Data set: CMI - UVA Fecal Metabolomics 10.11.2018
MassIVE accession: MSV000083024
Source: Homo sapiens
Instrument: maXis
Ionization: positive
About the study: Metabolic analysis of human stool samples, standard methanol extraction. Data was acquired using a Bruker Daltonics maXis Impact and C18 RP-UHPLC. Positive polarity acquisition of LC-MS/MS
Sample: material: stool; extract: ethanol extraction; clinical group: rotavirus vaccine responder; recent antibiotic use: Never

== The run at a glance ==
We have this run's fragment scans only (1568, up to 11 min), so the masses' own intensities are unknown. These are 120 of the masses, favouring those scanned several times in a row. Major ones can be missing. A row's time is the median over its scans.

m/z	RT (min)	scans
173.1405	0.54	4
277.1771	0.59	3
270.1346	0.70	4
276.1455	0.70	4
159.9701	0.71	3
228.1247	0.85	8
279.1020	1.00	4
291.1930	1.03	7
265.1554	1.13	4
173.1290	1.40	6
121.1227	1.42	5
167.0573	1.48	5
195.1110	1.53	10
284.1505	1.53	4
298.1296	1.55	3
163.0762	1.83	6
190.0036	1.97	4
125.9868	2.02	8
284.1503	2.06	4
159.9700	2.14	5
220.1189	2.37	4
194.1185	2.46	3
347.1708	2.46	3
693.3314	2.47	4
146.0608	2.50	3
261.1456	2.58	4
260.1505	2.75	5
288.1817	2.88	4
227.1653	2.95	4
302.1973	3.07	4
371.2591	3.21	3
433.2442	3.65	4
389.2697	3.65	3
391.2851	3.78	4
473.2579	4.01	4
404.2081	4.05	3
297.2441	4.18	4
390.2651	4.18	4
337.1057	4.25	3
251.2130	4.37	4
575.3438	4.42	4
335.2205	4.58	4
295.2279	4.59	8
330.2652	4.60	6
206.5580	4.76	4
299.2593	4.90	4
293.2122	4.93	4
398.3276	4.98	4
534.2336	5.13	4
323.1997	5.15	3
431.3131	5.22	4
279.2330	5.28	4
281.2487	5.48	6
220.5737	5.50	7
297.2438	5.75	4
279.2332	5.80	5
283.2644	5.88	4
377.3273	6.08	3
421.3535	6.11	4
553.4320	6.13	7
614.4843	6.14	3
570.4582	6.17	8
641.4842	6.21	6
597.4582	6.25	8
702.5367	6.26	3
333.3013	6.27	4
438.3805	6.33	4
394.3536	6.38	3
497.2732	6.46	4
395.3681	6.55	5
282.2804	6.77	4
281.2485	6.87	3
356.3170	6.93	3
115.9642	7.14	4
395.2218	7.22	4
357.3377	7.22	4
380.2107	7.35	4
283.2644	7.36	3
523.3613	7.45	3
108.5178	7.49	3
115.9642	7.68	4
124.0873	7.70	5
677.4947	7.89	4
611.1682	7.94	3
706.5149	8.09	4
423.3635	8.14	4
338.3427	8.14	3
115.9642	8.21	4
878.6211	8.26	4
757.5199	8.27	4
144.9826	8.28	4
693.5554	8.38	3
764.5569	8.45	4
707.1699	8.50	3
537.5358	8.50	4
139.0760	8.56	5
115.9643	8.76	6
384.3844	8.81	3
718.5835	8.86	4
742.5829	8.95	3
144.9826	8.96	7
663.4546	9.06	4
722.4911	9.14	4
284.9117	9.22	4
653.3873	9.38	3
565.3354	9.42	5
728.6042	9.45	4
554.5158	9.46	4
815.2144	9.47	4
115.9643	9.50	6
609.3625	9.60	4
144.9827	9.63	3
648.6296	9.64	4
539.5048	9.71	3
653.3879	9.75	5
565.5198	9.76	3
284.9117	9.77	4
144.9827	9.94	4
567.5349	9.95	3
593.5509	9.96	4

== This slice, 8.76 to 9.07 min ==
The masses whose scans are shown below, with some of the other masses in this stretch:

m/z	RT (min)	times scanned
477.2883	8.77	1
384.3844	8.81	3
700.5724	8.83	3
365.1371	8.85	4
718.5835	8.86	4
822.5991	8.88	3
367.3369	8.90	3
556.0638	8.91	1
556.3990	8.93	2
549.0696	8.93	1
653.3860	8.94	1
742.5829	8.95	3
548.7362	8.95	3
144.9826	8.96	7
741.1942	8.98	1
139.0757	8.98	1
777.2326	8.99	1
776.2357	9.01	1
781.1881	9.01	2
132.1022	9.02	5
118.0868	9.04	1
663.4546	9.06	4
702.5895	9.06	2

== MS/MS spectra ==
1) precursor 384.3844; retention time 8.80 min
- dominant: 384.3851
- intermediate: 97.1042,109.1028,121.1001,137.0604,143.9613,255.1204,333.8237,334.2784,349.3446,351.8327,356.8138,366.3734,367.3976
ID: Tentative composition C24H50NO2+. Much of the strong signal is not assigned to this ion.

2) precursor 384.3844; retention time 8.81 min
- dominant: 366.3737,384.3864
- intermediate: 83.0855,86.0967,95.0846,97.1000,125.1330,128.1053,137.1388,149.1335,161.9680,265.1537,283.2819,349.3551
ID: The ion is C24H50NO2+.

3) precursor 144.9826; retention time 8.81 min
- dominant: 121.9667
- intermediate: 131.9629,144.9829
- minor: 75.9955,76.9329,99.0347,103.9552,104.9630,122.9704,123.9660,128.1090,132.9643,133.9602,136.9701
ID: Reads as inorganic or metal-containing ion.

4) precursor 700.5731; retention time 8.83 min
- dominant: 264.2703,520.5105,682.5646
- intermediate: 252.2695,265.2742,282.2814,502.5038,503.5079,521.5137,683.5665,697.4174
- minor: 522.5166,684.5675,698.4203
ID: [M+H]+ of HexCer 18:1;O2/16:0, C40H77NO8 (rule-based lipid annotation). Double-bond positions are not determined.
Peaks:
682.5646 C40H76NO7+ (H2O lost)
520.5105 C34H66NO2+
282.2814 C18H36NO+
264.2703 C18H34N+
252.2695 C17H34N+

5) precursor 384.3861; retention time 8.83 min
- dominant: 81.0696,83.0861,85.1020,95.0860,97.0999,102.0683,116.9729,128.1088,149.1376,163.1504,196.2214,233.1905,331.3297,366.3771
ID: Precursor loses H2O to 366.3771. By mass alone: 95.0860 C7H11+, 85.1020 C6H13+, 83.0861 C6H11+, 81.0696 C6H9+. No formula scored well. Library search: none.

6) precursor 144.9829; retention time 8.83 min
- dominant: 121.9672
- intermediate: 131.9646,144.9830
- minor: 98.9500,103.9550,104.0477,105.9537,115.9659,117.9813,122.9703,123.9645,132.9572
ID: Reads as inorganic or metal-containing ion.

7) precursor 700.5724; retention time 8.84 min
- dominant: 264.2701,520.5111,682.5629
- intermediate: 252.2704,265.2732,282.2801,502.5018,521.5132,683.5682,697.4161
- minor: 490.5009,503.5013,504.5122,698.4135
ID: Lipid: HexCer 18:1;O2/16:0 (C40H77NO8, [M+H]+). Double-bond positions are not determined.
Peaks:
682.5629 C40H76NO7+ (H2O lost)
520.5111 C34H66NO2+
502.5018 C34H64NO+
282.2801 C18H36NO+
264.2701 C18H34N+
252.2704 C17H34N+

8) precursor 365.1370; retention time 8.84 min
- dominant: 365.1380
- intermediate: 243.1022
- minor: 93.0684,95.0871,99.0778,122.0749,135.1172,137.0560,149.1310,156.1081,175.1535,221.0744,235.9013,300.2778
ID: Tentative composition C20H22NaO5+.

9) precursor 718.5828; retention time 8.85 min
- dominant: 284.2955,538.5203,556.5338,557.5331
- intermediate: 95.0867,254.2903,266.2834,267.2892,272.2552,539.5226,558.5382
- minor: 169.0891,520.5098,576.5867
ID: Tentatively the lipid HexCer 34:0;O3 (C40H79NO9, [M+H]+).
Peaks:
557.5331 C38H69O2+
556.5338 C34H70NO4+
539.5226 C38H67O+
538.5203 C34H68NO3+
520.5098 C34H66NO2+
284.2955 C18H38NO+
95.0867 C7H11+

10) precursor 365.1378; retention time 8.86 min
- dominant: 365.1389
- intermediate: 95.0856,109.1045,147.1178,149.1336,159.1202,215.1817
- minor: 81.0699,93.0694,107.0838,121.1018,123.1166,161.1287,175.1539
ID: Tentative composition C20H22NaO5+.

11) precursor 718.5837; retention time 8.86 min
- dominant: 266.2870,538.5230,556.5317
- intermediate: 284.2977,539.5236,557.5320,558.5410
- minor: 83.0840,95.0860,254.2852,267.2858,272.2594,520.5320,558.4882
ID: Tentatively the lipid HexCer 34:0;O3 (C40H79NO9, [M+H]+).
Peaks:
557.5320 C38H69O2+
556.5317 C34H70NO4+
538.5230 C34H68NO3+
272.2594 C16H34NO2+
254.2852 C17H36N+
95.0860 C7H11+

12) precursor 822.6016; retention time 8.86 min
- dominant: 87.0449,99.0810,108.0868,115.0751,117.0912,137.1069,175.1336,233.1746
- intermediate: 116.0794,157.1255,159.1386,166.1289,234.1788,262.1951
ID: By mass alone: 137.1069 C8H13N2+, 99.0810 C6H11O+, 87.0449 C4H7O2+. No formula scored well. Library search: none.

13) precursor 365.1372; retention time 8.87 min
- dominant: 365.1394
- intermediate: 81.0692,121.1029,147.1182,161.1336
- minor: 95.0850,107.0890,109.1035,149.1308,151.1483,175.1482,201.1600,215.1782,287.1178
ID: Tentative composition C20H22NaO5+.

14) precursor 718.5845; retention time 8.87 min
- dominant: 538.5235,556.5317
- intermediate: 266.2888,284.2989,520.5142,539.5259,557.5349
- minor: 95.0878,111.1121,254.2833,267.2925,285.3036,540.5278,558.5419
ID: Tentatively the lipid HexCer 34:0;O3 (C40H79NO9, [M+H]+).
Peaks:
556.5317 C34H70NO4+
538.5235 C34H68NO3+

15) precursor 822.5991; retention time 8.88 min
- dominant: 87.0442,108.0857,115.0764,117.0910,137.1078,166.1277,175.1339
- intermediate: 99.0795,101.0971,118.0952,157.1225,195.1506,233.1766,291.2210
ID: By mass alone: 137.1078 C8H13N2+, 115.0764 C6H11O2+, 101.0971 C6H13O+, 87.0442 C4H7O2+. No formula scored well. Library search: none.

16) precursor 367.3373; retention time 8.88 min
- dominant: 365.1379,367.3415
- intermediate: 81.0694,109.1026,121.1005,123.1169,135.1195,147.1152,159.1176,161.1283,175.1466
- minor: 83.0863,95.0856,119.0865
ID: Tentative composition C27H43+. Much of the strong signal is not assigned to this ion.

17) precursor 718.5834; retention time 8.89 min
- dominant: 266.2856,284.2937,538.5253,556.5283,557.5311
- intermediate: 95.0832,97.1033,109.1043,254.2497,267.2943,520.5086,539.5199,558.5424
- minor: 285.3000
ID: The ion is C40H80NO9+. A better scan would help confirm this.

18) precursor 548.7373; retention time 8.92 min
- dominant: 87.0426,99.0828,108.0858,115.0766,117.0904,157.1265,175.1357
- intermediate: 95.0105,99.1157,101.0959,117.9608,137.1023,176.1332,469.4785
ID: By mass alone: 115.0766 C6H11O2+. No formula scored well. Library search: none.

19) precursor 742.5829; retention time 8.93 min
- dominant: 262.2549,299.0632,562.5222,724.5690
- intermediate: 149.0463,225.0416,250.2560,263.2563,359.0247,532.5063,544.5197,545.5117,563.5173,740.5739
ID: The ion is C42H80NO9+. A better scan would help confirm this.

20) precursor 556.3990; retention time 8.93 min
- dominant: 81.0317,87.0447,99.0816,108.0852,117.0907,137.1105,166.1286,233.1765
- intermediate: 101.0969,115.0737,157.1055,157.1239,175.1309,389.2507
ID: By mass alone: 101.0969 C6H13O+, 99.0816 C6H11O+, 87.0447 C4H7O2+. No formula scored well. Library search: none.

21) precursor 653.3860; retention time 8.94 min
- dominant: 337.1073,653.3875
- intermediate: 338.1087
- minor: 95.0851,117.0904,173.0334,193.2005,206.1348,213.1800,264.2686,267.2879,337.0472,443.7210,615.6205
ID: By mass alone: 95.0851 C7H11+. No formula scored well. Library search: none.

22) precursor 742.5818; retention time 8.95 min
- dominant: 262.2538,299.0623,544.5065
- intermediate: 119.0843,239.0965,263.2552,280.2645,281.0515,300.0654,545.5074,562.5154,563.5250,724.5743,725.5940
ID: Precursor loses H2O to 724.5743, C6H12O6 to 562.5154. No formula scored well. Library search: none.

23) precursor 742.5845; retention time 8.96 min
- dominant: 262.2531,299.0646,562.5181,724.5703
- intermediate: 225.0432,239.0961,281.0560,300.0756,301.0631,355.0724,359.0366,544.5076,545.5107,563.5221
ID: The ion is C42H80NO9+.

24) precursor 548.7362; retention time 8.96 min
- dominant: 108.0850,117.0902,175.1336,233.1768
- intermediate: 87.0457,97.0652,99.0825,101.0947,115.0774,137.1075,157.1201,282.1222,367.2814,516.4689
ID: By mass alone: 137.1075 C8H13N2+. No formula scored well. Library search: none.

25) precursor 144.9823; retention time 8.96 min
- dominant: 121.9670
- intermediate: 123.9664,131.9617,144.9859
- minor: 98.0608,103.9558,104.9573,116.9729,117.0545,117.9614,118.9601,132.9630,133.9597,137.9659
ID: Reads as inorganic or metal-containing ion.

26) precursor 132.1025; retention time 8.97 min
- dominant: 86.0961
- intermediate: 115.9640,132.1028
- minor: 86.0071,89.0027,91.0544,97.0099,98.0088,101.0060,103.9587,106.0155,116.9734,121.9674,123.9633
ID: Tentatively Leucine, CC(C)CC(N)C(=O)O or a related isomer (C6H13NO2, [M+H]+). Likely class: Carboxylic acids and derivatives.
Peaks:
132.1028 C6H14NO2+ precursor
86.0961 C5H12N+ (CH2O2 lost)

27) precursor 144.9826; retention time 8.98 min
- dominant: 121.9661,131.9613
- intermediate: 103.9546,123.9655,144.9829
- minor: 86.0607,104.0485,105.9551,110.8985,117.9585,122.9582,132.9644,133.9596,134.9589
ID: Reads as inorganic or metal-containing ion.

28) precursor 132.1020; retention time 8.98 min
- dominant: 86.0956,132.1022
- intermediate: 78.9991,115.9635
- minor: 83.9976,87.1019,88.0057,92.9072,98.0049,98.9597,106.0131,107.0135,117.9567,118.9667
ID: The ion is C6H14NO2+.

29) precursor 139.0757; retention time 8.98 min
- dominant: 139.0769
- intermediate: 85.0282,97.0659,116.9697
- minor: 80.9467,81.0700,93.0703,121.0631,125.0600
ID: C8H11O2+; most likely C8H10O2 as [M+H]+. No structure assigned.
Peaks:
139.0769 C8H11O2+ precursor
125.0600 C7H9O2+ (CH2 lost)
97.0659 C6H9O+ (C2H2O lost)
93.0703 C7H9+ (CH2O2 lost)
85.0282 C4H5O2+ (C4H6 lost)
81.0700 C6H9+ (C2H2O2 lost)
Candidates for C8H10O2 [M+H]+, with the chance of each:
0.33 3-Acetyl-2,5-dimethylfuran, CC(=O)c1cc(C)oc1C
0.05 6-methyl-4-methylidene-1,3-dioxocine, C=C1C=C(C)C=COCO1
0.05 1,5-dimethyl-7-oxabicyclo[2.2.1]hept-5-en-2-one, CC1=CC2(C)OC1CC2=O
0.03 1,3-dimethyl-2-oxabicyclo[4.1.0]hept-3-en-5-one, CC1=CC(=O)C2CC2(C)O1
0.54 none of these

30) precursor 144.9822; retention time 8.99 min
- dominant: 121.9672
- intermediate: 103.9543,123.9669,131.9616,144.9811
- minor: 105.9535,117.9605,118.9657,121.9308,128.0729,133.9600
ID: Reads as inorganic or metal-containing ion.

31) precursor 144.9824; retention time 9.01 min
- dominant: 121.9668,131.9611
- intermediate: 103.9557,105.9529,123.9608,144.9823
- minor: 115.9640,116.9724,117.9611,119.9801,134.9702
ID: Reads as inorganic or metal-containing ion.

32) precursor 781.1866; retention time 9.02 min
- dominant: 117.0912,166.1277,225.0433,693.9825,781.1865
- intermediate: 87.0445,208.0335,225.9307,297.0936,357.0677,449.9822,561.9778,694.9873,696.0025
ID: By mass alone: 87.0445 C4H7O2+. No formula scored well. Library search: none.

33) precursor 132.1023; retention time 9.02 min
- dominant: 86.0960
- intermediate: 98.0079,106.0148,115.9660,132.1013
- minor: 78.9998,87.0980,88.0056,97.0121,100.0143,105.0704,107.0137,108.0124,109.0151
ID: C6H14NO2+; most likely C6H13NO2 as [M+H]+. No structure assigned. Likely class: Carboxylic acids and derivatives. A better scan would help confirm this.
Peaks:
132.1013 C6H14NO2+ precursor
86.0960 C5H12N+ (CH2O2 lost)
Candidates for C6H13NO2 [M+H]+, with the chance of each:
0.47 Leucine, CC(C)CC(N)C(=O)O
0.06 Isoleucine, CCC(C)C(N)C(=O)O
0.47 none of these

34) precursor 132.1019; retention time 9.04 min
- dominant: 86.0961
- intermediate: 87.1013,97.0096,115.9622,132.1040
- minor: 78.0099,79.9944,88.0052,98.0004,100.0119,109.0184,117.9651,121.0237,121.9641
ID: Tentatively Leucine, CC(C)CC(N)C(=O)O or a related isomer (C6H13NO2, [M+H]+). Likely class: Carboxylic acids and derivatives.
Peaks:
86.0961 C5H12N+ (CH2O2 lost)

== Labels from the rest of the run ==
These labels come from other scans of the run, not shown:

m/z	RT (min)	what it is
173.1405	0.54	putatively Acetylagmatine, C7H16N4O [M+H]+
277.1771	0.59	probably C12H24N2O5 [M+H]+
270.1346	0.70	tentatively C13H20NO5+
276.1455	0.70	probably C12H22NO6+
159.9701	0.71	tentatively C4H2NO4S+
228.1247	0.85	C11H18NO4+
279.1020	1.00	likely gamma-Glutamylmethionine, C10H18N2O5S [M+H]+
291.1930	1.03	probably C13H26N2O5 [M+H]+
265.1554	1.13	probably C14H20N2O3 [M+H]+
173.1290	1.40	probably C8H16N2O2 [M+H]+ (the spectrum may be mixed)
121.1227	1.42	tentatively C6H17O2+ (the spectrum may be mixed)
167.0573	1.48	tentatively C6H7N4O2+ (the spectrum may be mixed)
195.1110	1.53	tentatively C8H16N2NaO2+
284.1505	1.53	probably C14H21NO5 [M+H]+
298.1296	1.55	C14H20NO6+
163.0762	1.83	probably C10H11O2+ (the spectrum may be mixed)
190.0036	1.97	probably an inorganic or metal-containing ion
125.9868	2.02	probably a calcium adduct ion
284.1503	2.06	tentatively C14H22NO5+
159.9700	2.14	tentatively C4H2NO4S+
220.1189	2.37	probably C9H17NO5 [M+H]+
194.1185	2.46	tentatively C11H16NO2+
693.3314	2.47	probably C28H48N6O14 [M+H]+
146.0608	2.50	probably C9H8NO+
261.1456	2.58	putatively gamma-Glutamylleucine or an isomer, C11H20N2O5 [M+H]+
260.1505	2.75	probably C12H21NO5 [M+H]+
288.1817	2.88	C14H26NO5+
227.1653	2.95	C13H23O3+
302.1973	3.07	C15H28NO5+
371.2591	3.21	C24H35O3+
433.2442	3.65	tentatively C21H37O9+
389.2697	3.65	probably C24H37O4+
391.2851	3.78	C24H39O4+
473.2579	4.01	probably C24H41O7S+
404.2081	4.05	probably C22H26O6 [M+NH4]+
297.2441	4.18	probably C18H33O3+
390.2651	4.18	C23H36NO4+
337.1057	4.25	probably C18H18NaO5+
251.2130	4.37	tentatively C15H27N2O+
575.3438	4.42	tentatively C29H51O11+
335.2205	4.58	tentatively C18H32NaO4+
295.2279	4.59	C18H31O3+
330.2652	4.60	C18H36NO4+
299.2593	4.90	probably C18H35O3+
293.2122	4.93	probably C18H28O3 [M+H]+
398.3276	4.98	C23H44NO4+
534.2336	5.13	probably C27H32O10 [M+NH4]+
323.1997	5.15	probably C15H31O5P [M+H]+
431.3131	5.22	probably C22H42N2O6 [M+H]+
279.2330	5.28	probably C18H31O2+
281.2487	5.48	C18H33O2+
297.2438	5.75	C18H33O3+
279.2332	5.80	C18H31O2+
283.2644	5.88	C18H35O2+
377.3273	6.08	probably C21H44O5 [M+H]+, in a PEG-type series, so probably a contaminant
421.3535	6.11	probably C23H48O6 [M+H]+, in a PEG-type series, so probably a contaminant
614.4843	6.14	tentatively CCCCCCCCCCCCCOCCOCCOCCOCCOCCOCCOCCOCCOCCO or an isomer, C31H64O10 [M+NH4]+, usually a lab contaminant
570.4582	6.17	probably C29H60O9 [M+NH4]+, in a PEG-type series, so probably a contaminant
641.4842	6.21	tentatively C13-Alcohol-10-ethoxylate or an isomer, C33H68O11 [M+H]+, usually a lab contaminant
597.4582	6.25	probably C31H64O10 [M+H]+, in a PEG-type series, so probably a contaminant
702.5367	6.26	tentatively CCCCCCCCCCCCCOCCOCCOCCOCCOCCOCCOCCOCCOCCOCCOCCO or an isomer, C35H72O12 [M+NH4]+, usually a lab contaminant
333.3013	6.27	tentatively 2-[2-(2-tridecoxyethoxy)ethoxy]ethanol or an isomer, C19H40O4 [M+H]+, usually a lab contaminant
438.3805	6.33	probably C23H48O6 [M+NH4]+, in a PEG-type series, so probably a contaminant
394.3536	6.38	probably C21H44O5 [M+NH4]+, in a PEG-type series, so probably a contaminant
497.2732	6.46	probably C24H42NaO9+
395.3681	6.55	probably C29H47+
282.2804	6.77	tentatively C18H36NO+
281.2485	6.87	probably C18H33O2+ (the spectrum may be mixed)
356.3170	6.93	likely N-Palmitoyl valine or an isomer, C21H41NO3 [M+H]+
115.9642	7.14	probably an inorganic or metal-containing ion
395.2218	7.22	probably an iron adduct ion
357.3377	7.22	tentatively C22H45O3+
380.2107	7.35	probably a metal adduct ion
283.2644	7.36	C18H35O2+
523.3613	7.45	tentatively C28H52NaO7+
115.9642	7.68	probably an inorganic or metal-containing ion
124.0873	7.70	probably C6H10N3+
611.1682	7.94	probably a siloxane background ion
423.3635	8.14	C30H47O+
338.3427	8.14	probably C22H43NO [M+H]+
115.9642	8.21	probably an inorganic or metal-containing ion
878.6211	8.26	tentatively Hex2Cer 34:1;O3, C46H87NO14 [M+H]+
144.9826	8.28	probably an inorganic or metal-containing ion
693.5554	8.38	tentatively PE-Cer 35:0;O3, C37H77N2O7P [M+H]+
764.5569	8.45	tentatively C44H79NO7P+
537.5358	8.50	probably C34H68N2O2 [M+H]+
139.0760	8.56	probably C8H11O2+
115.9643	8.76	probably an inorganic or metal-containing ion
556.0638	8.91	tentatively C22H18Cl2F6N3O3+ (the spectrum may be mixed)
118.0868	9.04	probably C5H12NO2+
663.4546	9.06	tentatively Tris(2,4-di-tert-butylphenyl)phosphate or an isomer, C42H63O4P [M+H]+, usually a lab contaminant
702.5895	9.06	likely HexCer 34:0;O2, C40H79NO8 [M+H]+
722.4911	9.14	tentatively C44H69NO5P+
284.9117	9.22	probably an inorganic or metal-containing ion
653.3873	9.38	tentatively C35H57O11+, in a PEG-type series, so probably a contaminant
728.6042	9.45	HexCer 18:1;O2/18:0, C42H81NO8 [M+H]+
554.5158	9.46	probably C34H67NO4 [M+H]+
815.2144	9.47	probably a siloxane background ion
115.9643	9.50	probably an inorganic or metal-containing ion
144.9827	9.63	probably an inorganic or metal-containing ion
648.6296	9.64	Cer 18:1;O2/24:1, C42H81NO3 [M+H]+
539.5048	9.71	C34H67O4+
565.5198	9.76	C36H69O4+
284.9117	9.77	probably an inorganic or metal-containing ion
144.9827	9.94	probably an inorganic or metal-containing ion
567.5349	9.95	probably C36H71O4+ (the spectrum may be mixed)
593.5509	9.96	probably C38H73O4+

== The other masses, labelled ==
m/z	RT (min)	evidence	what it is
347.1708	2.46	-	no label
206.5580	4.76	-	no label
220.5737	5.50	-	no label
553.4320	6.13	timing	probably [M+H]+ of the molecule that gives 570.4582 (C29H60O9), in a PEG-type series, so probably a contaminant
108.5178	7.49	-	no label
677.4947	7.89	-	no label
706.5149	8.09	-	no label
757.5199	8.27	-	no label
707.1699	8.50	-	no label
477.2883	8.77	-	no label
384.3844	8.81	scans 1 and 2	tentatively C24H50NO2+ (the spectrum may be mixed)
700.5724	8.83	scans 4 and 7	HexCer 18:1;O2/16:0, C40H77NO8 [M+H]+
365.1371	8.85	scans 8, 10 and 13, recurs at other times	tentatively C20H22NaO5+ (perhaps background, or a peak's tail)
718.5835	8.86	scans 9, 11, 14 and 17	tentatively HexCer 34:0;O3, C40H79NO9 [M+H]+
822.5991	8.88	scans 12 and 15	no label
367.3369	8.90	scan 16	tentatively C27H43+ (the spectrum may be mixed)
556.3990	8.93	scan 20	no label
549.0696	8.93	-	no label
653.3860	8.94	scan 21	no label
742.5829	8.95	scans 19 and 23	probably C42H80NO9+
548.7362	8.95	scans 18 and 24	no label
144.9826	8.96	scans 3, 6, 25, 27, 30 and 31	probably an inorganic or metal-containing ion
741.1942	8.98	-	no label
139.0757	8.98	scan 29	probably C8H10O2 [M+H]+
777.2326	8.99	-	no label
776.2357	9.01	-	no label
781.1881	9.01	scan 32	no label
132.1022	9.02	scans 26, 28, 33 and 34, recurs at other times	tentatively Leucine or an isomer, C6H13NO2 [M+H]+ (perhaps background, or a peak's tail)
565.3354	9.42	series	likely an ethoxylated polymer, one of a series 44.026 Da apart in neutral mass
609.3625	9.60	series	likely an ethoxylated polymer, one of a series 44.026 Da apart in neutral mass
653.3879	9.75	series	likely an ethoxylated polymer, one of a series 44.026 Da apart in neutral mass

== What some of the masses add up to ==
- At 6.17 min, 2 masses probably come from one molecule, C29H60O9, in a PEG-type series, so probably a contaminant: 570.4582 [M+NH4]+ and 553.4320 [M+H]+.